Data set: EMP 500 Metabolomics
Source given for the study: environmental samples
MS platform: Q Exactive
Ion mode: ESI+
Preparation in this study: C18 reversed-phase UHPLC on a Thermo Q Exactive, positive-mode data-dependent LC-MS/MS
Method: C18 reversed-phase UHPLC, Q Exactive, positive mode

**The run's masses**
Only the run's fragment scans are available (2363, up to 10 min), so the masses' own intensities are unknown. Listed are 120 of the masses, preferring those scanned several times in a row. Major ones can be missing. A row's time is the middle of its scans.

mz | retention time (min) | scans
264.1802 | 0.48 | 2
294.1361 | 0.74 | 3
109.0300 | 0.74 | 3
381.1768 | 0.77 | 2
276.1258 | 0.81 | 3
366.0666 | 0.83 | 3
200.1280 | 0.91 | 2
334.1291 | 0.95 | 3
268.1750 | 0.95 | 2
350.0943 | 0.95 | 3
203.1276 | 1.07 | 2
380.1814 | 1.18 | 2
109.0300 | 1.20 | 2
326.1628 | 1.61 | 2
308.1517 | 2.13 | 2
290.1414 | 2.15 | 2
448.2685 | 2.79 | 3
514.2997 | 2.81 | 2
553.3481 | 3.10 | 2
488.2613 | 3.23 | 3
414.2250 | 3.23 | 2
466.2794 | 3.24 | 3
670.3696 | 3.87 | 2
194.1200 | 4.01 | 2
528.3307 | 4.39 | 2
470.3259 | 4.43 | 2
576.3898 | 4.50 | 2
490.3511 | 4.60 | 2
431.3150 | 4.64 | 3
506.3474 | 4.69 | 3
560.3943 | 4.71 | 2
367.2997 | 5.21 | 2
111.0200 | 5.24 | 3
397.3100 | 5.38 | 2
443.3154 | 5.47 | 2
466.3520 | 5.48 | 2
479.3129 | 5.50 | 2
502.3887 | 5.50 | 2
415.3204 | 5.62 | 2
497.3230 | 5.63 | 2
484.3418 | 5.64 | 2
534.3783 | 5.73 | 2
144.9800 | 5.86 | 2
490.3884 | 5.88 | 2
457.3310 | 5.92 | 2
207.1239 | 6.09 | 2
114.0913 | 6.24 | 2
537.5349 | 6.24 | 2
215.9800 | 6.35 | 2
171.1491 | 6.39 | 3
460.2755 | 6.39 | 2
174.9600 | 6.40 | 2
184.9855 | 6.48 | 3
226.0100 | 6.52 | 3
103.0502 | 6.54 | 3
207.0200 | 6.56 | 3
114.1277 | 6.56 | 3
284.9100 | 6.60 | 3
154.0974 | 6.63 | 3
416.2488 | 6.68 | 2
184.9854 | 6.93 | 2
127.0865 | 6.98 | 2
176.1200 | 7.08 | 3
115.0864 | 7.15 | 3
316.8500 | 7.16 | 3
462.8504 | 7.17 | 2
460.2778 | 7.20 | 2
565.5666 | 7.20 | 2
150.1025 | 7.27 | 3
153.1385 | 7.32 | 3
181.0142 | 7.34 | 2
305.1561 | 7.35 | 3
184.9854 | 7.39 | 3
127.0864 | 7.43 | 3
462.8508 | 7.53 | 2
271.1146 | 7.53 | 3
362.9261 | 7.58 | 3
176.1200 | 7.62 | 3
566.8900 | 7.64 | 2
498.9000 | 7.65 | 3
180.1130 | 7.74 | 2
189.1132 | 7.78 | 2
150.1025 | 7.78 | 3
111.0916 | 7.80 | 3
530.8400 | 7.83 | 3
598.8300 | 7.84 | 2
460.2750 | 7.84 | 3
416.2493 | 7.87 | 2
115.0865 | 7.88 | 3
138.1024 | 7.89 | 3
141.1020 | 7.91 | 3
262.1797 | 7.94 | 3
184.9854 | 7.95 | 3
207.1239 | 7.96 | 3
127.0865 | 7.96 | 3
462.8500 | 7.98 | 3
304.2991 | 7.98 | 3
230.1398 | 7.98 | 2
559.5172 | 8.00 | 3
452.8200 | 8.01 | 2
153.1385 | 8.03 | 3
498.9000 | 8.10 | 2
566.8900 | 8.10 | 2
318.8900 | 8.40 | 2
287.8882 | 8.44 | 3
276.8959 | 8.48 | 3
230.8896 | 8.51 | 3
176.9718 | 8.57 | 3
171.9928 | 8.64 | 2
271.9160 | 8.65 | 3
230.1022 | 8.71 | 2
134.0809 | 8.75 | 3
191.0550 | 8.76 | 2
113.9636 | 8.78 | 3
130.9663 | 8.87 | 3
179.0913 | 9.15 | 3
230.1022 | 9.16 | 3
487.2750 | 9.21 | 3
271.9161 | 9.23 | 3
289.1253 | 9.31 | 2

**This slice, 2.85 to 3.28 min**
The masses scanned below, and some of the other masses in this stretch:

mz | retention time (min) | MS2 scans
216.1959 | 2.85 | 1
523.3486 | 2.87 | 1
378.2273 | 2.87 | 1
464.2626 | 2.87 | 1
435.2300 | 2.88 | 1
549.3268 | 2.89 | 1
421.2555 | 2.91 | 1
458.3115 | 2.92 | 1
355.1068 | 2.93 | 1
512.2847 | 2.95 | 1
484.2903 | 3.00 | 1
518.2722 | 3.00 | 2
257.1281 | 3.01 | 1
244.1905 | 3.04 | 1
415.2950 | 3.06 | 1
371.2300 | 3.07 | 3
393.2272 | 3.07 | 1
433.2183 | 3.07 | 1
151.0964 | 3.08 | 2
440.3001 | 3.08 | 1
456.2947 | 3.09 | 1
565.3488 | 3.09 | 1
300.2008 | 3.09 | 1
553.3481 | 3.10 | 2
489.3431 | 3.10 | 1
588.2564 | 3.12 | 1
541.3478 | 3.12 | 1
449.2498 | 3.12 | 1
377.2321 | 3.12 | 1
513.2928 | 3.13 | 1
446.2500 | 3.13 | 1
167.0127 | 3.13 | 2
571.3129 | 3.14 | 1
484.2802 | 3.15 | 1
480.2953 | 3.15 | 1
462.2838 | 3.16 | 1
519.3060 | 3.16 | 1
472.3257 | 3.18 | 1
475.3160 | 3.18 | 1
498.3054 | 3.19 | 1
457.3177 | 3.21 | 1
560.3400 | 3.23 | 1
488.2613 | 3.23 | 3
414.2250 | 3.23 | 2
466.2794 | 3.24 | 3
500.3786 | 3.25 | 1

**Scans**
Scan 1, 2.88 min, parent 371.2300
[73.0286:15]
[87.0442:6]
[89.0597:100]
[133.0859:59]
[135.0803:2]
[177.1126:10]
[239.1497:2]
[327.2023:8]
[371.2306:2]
[M+H]+ of C16H34O9; probably Octaethylene glycol, OCCOCCOCCOCCOCCOCCOCCOCCO or a near isomer.
Ranked candidates for C16H34O9 [M+H]+:
- Octaethylene glycol, OCCOCCOCCOCCOCCOCCOCCOCCO (0.46)
- other (0.54)
Fragment ions:
- 73.0286 C3H5O2+
- 87.0442 C4H7O2+
- 89.0597 C4H9O2+
- 133.0859 C6H13O3+
- 177.1126 C8H17O4+
- 327.2023 C14H31O8+ (loss of C2H4O)
- 371.2306 C16H35O9+ (precursor)

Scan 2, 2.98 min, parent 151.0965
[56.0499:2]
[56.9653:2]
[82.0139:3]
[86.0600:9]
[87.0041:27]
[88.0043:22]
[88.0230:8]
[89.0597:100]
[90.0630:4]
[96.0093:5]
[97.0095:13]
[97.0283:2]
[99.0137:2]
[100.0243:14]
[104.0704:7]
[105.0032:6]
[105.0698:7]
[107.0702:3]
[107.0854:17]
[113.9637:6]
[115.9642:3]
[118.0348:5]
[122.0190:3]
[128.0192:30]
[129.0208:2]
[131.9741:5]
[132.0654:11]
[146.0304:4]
[M+H]+ of C6H14O4; best candidate, uncertain: Triethylene glycol, OCCOCCOCCO. Some main peaks are unassigned, so the spectrum may be mixed.

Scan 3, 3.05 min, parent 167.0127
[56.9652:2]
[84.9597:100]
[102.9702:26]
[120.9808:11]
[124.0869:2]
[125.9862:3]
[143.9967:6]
Reads as inorganic or metal-containing ion.

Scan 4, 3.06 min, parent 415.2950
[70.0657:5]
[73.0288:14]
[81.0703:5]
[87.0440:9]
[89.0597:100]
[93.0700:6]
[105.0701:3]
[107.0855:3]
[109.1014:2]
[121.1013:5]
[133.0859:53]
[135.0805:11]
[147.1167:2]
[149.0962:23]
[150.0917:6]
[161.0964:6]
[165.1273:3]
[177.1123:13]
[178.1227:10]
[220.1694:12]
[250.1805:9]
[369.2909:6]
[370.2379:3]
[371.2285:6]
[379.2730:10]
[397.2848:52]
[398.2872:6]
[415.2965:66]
Best ion formula, uncertain: C25H39N2O3+.
Fragment ions:
- 70.0657 C4H8N+
- 73.0288 C3H5O2+
- 81.0703 C6H9+
- 87.0440 C4H7O2+
- 93.0700 C7H9+
- 121.1013 C9H13+
- 135.0805 C9H11O+
- 149.0962 C10H13O+
- 150.0917 C9H12NO+
- 161.0964 C11H13O+
- 178.1227 C11H16NO+
- 220.1694 C14H22NO+
- 250.1805 C15H24NO2+
- 369.2909 C24H37N2O+ (loss of CH2O2)
- 379.2730 C25H35N2O+ (loss of 2 H2O)
- 397.2848 C25H37N2O2+ (loss of H2O)
- 415.2965 C25H39N2O3+ (precursor)

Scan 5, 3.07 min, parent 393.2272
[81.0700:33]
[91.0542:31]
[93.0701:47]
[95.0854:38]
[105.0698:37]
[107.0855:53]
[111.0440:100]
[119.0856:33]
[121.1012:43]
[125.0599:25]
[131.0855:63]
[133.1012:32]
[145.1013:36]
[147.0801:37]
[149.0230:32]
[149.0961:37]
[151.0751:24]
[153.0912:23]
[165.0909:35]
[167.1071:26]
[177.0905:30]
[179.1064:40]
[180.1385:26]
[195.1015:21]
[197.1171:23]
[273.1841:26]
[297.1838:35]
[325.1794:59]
Ion formula C22H33O6+; adduct and structure open.
Fragment ions:
- 81.0700 C6H9+
- 91.0542 C7H7+
- 93.0701 C7H9+
- 95.0854 C7H11+
- 105.0698 C8H9+
- 107.0855 C8H11+
- 111.0440 C6H7O2+
- 119.0856 C9H11+
- 121.1012 C9H13+
- 125.0599 C7H9O2+
- 131.0855 C10H11+
- 133.1012 C10H13+
- 145.1013 C11H13+
- 147.0801 C10H11O+
- 149.0230 C8H5O3+
- 149.0961 C10H13O+
- 151.0751 C9H11O2+
- 153.0912 C9H13O2+
- 165.0909 C10H13O2+
- 167.1071 C10H15O2+
- 177.0905 C11H13O2+
- 179.1064 C11H15O2+
- 195.1015 C11H15O3+
- 197.1171 C11H17O3+
- 273.1841 C18H25O2+
- 297.1838 C20H25O2+
- 325.1794 C21H25O3+

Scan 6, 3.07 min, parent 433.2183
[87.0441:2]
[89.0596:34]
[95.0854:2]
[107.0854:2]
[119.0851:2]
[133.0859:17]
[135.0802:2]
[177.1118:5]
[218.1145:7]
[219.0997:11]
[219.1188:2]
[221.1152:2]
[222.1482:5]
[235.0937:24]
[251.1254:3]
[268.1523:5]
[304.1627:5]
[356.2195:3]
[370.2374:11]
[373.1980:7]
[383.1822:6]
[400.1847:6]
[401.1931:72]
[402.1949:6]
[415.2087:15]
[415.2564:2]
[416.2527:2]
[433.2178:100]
Likely formula C22H34O7 ([M+Na]+, ion C22H34NaO7+).
Fragment ions:
- 89.0596 C4H9O2+
- 133.0859 C6H13O3+
- 177.1118 C8H17O4+
- 219.0997 C11H16NaO3+
- 235.0937 C11H16NaO4+
- 373.1980 C20H30NaO5+ (loss of C2H4O2)
- 401.1931 C21H30NaO6+ (loss of CH4O)
- 415.2087 C22H32NaO6+ (loss of H2O)
- 433.2178 C22H34NaO7+ (precursor)

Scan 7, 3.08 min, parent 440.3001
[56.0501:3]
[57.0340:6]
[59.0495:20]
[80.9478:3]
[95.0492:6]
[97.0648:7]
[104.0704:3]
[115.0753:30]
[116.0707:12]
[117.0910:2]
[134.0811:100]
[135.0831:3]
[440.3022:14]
Likely formula C24H41NO6 ([M+H]+, ion C24H42NO6+). This scan alone may not settle the call.
Fragment ions:
- 57.0340 C3H5O+
- 59.0495 C3H7O+
- 95.0492 C6H7O+
- 97.0648 C6H9O+
- 115.0753 C6H11O2+
- 116.0707 C5H10NO2+
- 134.0811 C5H12NO3+
- 440.3022 C24H42NO6+ (precursor)

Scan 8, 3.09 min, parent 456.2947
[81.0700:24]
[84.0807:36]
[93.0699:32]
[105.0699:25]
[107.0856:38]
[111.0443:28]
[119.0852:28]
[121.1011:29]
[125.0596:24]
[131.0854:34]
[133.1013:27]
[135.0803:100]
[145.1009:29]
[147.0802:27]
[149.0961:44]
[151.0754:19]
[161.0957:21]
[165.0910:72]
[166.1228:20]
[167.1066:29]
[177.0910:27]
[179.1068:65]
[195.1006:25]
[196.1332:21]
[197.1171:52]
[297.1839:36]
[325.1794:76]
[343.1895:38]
Ion formula C24H42NO7+; adduct and structure open.
Fragment ions:
- 81.0700 C6H9+
- 93.0699 C7H9+
- 105.0699 C8H9+
- 107.0856 C8H11+
- 111.0443 C6H7O2+
- 119.0852 C9H11+
- 121.1011 C9H13+
- 125.0596 C7H9O2+
- 131.0854 C10H11+
- 133.1013 C10H13+
- 135.0803 C9H11O+
- 145.1009 C11H13+
- 147.0802 C10H11O+
- 149.0961 C10H13O+
- 151.0754 C9H11O2+
- 161.0957 C11H13O+
- 165.0910 C10H13O2+
- 166.1228 C10H16NO+
- 167.1066 C10H15O2+
- 177.0910 C11H13O2+
- 179.1068 C11H15O2+
- 195.1006 C11H15O3+
- 196.1332 C11H18NO2+
- 197.1171 C11H17O3+
- 325.1794 C21H25O3+
- 343.1895 C21H27O4+

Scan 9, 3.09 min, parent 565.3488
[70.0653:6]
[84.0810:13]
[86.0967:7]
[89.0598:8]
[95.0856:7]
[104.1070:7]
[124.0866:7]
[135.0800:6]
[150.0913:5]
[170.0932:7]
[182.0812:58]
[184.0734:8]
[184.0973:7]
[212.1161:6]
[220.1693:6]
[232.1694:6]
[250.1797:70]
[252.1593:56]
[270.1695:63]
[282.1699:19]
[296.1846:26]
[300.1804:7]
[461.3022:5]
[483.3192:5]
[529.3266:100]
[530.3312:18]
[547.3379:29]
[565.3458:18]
Likely formula C30H48N2O8 ([M+H]+, ion C30H49N2O8+).
Fragment ions:
- 70.0653 C4H8N+
- 84.0810 C5H10N+
- 86.0967 C5H12N+
- 95.0856 C7H11+
- 104.1070 C5H14NO+
- 135.0800 C9H11O+
- 150.0913 C9H12NO+
- 182.0812 C9H12NO3+
- 184.0973 C9H14NO3+
- 220.1693 C14H22NO+
- 232.1694 C15H22NO+
- 250.1797 C15H24NO2+
- 252.1593 C14H22NO3+
- 270.1695 C14H24NO4+
- 282.1699 C15H24NO4+
- 296.1846 C16H26NO4+
- 300.1804 C15H26NO5+
- 461.3022 C26H41N2O5+
- 529.3266 C30H45N2O6+ (loss of 2 H2O)
- 547.3379 C30H47N2O7+ (loss of H2O)
- 565.3458 C30H49N2O8+ (precursor)

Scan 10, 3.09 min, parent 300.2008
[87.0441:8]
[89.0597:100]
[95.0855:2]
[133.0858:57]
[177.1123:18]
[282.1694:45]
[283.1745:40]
Hexaethylene glycol, OCCOCCOCCOCCOCCOCCO; C12H26O7, [M+NH4]+. No standard was run. Class: Organooxygen compounds.
Ranked candidates for C12H26O7 [M+NH4]+:
- Hexaethylene glycol, OCCOCCOCCOCCOCCOCCO (0.92)
- other (0.08)
Fragment ions:
- 87.0441 C4H7O2+
- 89.0597 C4H9O2+ (*CCOCCO)
- 133.0858 C6H13O3+ (*CCOCCOCCO)
- 283.1745 C12H27O7+ (loss of NH3)

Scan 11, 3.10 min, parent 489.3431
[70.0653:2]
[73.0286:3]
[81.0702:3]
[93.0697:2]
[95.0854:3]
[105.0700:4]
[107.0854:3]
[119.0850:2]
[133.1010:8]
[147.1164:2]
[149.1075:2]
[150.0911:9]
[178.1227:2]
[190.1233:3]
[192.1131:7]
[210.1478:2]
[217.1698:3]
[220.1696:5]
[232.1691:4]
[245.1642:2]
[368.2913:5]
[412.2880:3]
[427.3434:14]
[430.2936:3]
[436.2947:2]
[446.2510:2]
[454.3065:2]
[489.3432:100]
Losses from the precursor: H2O + NH3 to 454.3065. Fragments with one fitting formula: 149.1075 C9H13N2+, 147.1164 C11H15+, 133.1010 C10H13+, 119.0850 C9H11+, 107.0854 C8H11+, 105.0700 C8H9+, 95.0854 C7H11+, 93.0697 C7H9+, 81.0702 C6H9+, 73.0286 C3H5O2+, 70.0653 C4H8N+. Tentative formulas, best first: C27H45N4O4+ 0.16. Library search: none.

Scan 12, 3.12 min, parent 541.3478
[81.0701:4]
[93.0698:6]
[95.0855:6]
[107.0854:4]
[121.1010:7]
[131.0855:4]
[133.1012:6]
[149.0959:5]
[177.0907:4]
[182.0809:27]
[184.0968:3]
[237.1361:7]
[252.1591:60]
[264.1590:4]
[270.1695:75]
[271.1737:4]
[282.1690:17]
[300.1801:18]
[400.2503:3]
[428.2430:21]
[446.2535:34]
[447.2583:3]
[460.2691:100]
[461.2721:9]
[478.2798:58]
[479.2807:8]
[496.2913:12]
Best ion formula, uncertain: C28H49N2O8+.
Fragment ions:
- 81.0701 C6H9+
- 93.0698 C7H9+
- 95.0855 C7H11+
- 121.1010 C9H13+
- 131.0855 C10H11+
- 133.1012 C10H13+
- 149.0959 C10H13O+
- 177.0907 C11H13O2+
- 182.0809 C9H12NO3+
- 252.1591 C14H22NO3+
- 270.1695 C14H24NO4+
- 282.1690 C15H24NO4+
- 300.1801 C15H26NO5+
- 428.2430 C25H34NO5+
- 446.2535 C25H36NO6+
- 460.2691 C26H38NO6+
- 478.2798 C26H40NO7+
- 496.2913 C26H42NO8+ (loss of C2H7N)

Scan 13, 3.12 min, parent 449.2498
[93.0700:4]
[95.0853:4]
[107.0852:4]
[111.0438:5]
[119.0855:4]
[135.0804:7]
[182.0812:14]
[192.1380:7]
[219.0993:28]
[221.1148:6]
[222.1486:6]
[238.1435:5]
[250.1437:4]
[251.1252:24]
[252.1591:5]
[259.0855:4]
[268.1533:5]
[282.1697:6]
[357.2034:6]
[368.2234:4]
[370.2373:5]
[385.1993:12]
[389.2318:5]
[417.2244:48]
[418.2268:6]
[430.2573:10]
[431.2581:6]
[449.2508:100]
Losses from the precursor: CH4O to 417.2244. Fragments with one fitting formula: 135.0804 C9H11O+, 119.0855 C9H11+, 107.0852 C8H11+, 95.0853 C7H11+, 93.0700 C7H9+. No formula scored well. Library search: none.

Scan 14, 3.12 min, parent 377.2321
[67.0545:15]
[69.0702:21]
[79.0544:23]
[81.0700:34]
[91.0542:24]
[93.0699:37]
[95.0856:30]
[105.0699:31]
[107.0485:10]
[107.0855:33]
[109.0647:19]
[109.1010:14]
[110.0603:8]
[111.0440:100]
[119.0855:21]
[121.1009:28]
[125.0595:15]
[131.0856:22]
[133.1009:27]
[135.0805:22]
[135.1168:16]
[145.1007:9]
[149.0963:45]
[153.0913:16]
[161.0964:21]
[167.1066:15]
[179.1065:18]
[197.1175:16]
Ion formula C22H33O5+; adduct and structure open.
Fragment ions:
- 67.0545 C5H7+
- 69.0702 C5H9+
- 79.0544 C6H7+
- 81.0700 C6H9+
- 91.0542 C7H7+
- 93.0699 C7H9+
- 95.0856 C7H11+
- 105.0699 C8H9+
- 107.0485 C7H7O+
- 107.0855 C8H11+
- 109.0647 C7H9O+
- 109.1010 C8H13+
- 111.0440 C6H7O2+
- 119.0855 C9H11+
- 121.1009 C9H13+
- 125.0595 C7H9O2+
- 131.0856 C10H11+
- 133.1009 C10H13+
- 135.0805 C9H11O+
- 135.1168 C10H15+
- 145.1007 C11H13+
- 149.0963 C10H13O+
- 153.0913 C9H13O2+
- 161.0964 C11H13O+
- 167.1066 C10H15O2+
- 179.1065 C11H15O2+
- 197.1175 C11H17O3+

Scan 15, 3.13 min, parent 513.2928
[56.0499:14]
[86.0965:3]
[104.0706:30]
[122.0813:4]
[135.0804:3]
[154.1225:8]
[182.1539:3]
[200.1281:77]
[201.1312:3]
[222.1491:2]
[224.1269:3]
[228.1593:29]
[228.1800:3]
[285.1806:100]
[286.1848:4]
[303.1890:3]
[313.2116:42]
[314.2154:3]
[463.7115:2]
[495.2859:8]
Fragments with one fitting formula: 104.0706 C4H10NO2+, 56.0499 C3H6N+. No formula scored well. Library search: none.

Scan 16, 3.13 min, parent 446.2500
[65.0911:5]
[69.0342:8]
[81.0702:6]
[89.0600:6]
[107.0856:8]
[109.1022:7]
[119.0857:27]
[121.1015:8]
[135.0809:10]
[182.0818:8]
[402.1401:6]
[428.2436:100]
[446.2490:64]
Fragments with one fitting formula: 135.0809 C9H11O+, 121.1015 C9H13+, 119.0857 C9H11+, 107.0856 C8H11+, 89.0600 C4H9O2+, 81.0702 C6H9+, 69.0342 C4H5O+. No formula scored well. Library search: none.

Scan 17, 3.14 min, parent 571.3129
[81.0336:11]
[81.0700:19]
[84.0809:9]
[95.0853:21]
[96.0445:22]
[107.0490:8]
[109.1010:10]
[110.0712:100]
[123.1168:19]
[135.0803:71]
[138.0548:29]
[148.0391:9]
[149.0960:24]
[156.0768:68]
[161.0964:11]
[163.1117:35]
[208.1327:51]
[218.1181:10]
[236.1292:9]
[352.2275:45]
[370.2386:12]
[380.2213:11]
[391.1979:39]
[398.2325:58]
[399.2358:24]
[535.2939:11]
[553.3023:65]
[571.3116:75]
Likely formula C30H42N4O7 ([M+H]+, ion C30H43N4O7+).
Fragment ions:
- 81.0336 C5H5O+
- 81.0700 C6H9+
- 84.0809 C5H10N+
- 95.0853 C7H11+
- 96.0445 C5H6NO+
- 107.0490 C7H7O+
- 109.1010 C8H13+
- 110.0712 C5H8N3+
- 123.1168 C9H15+
- 135.0803 C9H11O+
- 138.0548 C7H8NO2+
- 148.0391 C8H6NO2+
- 149.0960 C10H13O+
- 156.0768 C6H10N3O2+
- 161.0964 C11H13O+
- 163.1117 C11H15O+
- 208.1327 C12H18NO2+
- 218.1181 C13H16NO2+
- 236.1292 C13H18NO3+
- 352.2275 C23H30NO2+
- 370.2386 C23H32NO3+
- 380.2213 C24H30NO3+
- 391.1979 C19H27N4O5+
- 398.2325 C24H32NO4+
- 535.2939 C30H39N4O5+ (loss of 2 H2O)
- 553.3023 C30H41N4O6+ (loss of H2O)
- 571.3116 C30H43N4O7+ (precursor)

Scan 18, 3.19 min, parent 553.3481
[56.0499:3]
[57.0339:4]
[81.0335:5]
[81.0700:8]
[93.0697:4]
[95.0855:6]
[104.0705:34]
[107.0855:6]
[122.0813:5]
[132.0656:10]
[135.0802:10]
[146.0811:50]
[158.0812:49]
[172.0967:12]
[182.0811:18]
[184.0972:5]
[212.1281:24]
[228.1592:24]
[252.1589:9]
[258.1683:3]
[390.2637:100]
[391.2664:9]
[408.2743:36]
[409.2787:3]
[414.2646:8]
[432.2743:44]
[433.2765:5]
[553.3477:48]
Best ion formula, uncertain: C29H49N2O8+.
Fragment ions:
- 57.0339 C3H5O+
- 81.0335 C5H5O+
- 81.0700 C6H9+
- 95.0855 C7H11+
- 104.0705 C4H10NO2+
- 107.0855 C8H11+
- 122.0813 C4H12NO3+
- 132.0656 C5H10NO3+
- 135.0802 C9H11O+
- 146.0811 C6H12NO3+
- 158.0812 C7H12NO3+
- 172.0967 C8H14NO3+
- 182.0811 C9H12NO3+
- 184.0972 C9H14NO3+
- 212.1281 C11H18NO3+
- 228.1592 C12H22NO3+
- 252.1589 C14H22NO3+
- 390.2637 C23H36NO4+
- 408.2743 C23H38NO5+
- 432.2743 C25H38NO5+
- 553.3477 C29H49N2O8+ (precursor)

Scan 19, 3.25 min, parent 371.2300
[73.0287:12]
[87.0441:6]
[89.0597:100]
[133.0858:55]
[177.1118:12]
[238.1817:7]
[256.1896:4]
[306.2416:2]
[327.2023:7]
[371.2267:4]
[M+H]+ of C16H34O9; probably Octaethylene glycol, OCCOCCOCCOCCOCCOCCOCCOCCO or a near isomer.
Ranked candidates for C16H34O9 [M+H]+:
- Octaethylene glycol, OCCOCCOCCOCCOCCOCCOCCOCCO (0.46)
- other (0.54)
Fragment ions:
- 73.0287 C3H5O2+
- 87.0441 C4H7O2+
- 89.0597 C4H9O2+
- 133.0858 C6H13O3+
- 177.1118 C8H17O4+
- 327.2023 C14H31O8+ (loss of C2H4O)
- 371.2267 C16H35O9+ (precursor)

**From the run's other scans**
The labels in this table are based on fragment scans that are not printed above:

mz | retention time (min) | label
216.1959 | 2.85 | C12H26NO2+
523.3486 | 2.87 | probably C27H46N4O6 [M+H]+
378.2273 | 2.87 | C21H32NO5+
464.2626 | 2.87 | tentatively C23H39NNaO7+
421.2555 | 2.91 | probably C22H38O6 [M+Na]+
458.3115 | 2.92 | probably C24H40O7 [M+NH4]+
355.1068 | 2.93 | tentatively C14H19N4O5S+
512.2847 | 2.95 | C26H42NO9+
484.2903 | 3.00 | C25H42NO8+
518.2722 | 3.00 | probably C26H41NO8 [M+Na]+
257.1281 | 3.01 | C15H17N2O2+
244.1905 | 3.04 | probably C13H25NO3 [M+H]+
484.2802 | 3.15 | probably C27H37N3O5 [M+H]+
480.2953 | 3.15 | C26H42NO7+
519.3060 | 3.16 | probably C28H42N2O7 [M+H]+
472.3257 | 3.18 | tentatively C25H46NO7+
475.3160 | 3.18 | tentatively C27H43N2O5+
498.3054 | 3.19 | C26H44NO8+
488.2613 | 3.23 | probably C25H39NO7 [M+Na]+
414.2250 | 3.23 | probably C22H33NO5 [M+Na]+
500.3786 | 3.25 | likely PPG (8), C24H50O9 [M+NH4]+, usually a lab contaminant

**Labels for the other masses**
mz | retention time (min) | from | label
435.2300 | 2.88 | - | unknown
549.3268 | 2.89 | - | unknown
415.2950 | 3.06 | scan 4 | tentatively C25H39N2O3+
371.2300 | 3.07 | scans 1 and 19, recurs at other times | likely Octaethylene glycol or an isomer, C16H34O9 [M+H]+, usually a lab contaminant (perhaps background, or a peak's tail)
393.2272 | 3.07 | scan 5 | C22H33O6+
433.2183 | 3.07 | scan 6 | probably C22H34O7 [M+Na]+
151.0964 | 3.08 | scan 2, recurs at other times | tentatively Triethylene glycol, C6H14O4 [M+H]+ (the spectrum may be mixed), usually a lab contaminant (perhaps background, or a peak's tail)
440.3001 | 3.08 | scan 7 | probably C24H41NO6 [M+H]+
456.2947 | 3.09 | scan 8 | C24H42NO7+
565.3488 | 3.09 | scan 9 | probably C30H48N2O8 [M+H]+
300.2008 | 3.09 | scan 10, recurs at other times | Hexaethylene glycol, C12H26O7 [M+NH4]+, usually a lab contaminant (perhaps background, or a peak's tail)
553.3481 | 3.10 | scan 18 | tentatively C29H49N2O8+
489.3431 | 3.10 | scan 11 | unknown
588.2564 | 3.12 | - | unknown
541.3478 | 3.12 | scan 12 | tentatively C28H49N2O8+
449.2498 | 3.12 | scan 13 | unknown
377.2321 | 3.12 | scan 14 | C22H33O5+
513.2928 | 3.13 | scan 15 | unknown
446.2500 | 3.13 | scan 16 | unknown
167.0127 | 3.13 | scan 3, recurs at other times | probably an inorganic or metal-containing ion (perhaps background, or a peak's tail)
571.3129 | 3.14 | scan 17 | probably C30H42N4O7 [M+H]+
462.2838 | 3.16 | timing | probably [M+Na]+ of the molecule that gives 440.3001 (C24H41NO6)
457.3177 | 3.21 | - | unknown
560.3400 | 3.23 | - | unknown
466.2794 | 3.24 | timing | probably [M+H]+ of the molecule that gives 488.2613 (C25H39NO7)

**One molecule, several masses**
- At 3.08 min, 2 masses probably come from one molecule, C24H41NO6: 440.3001 [M+H]+ and 462.2838 [M+Na]+.
- At 3.23 min, 2 masses probably come from one molecule, C25H39NO7: 488.2613 [M+Na]+ and 466.2794 [M+H]+.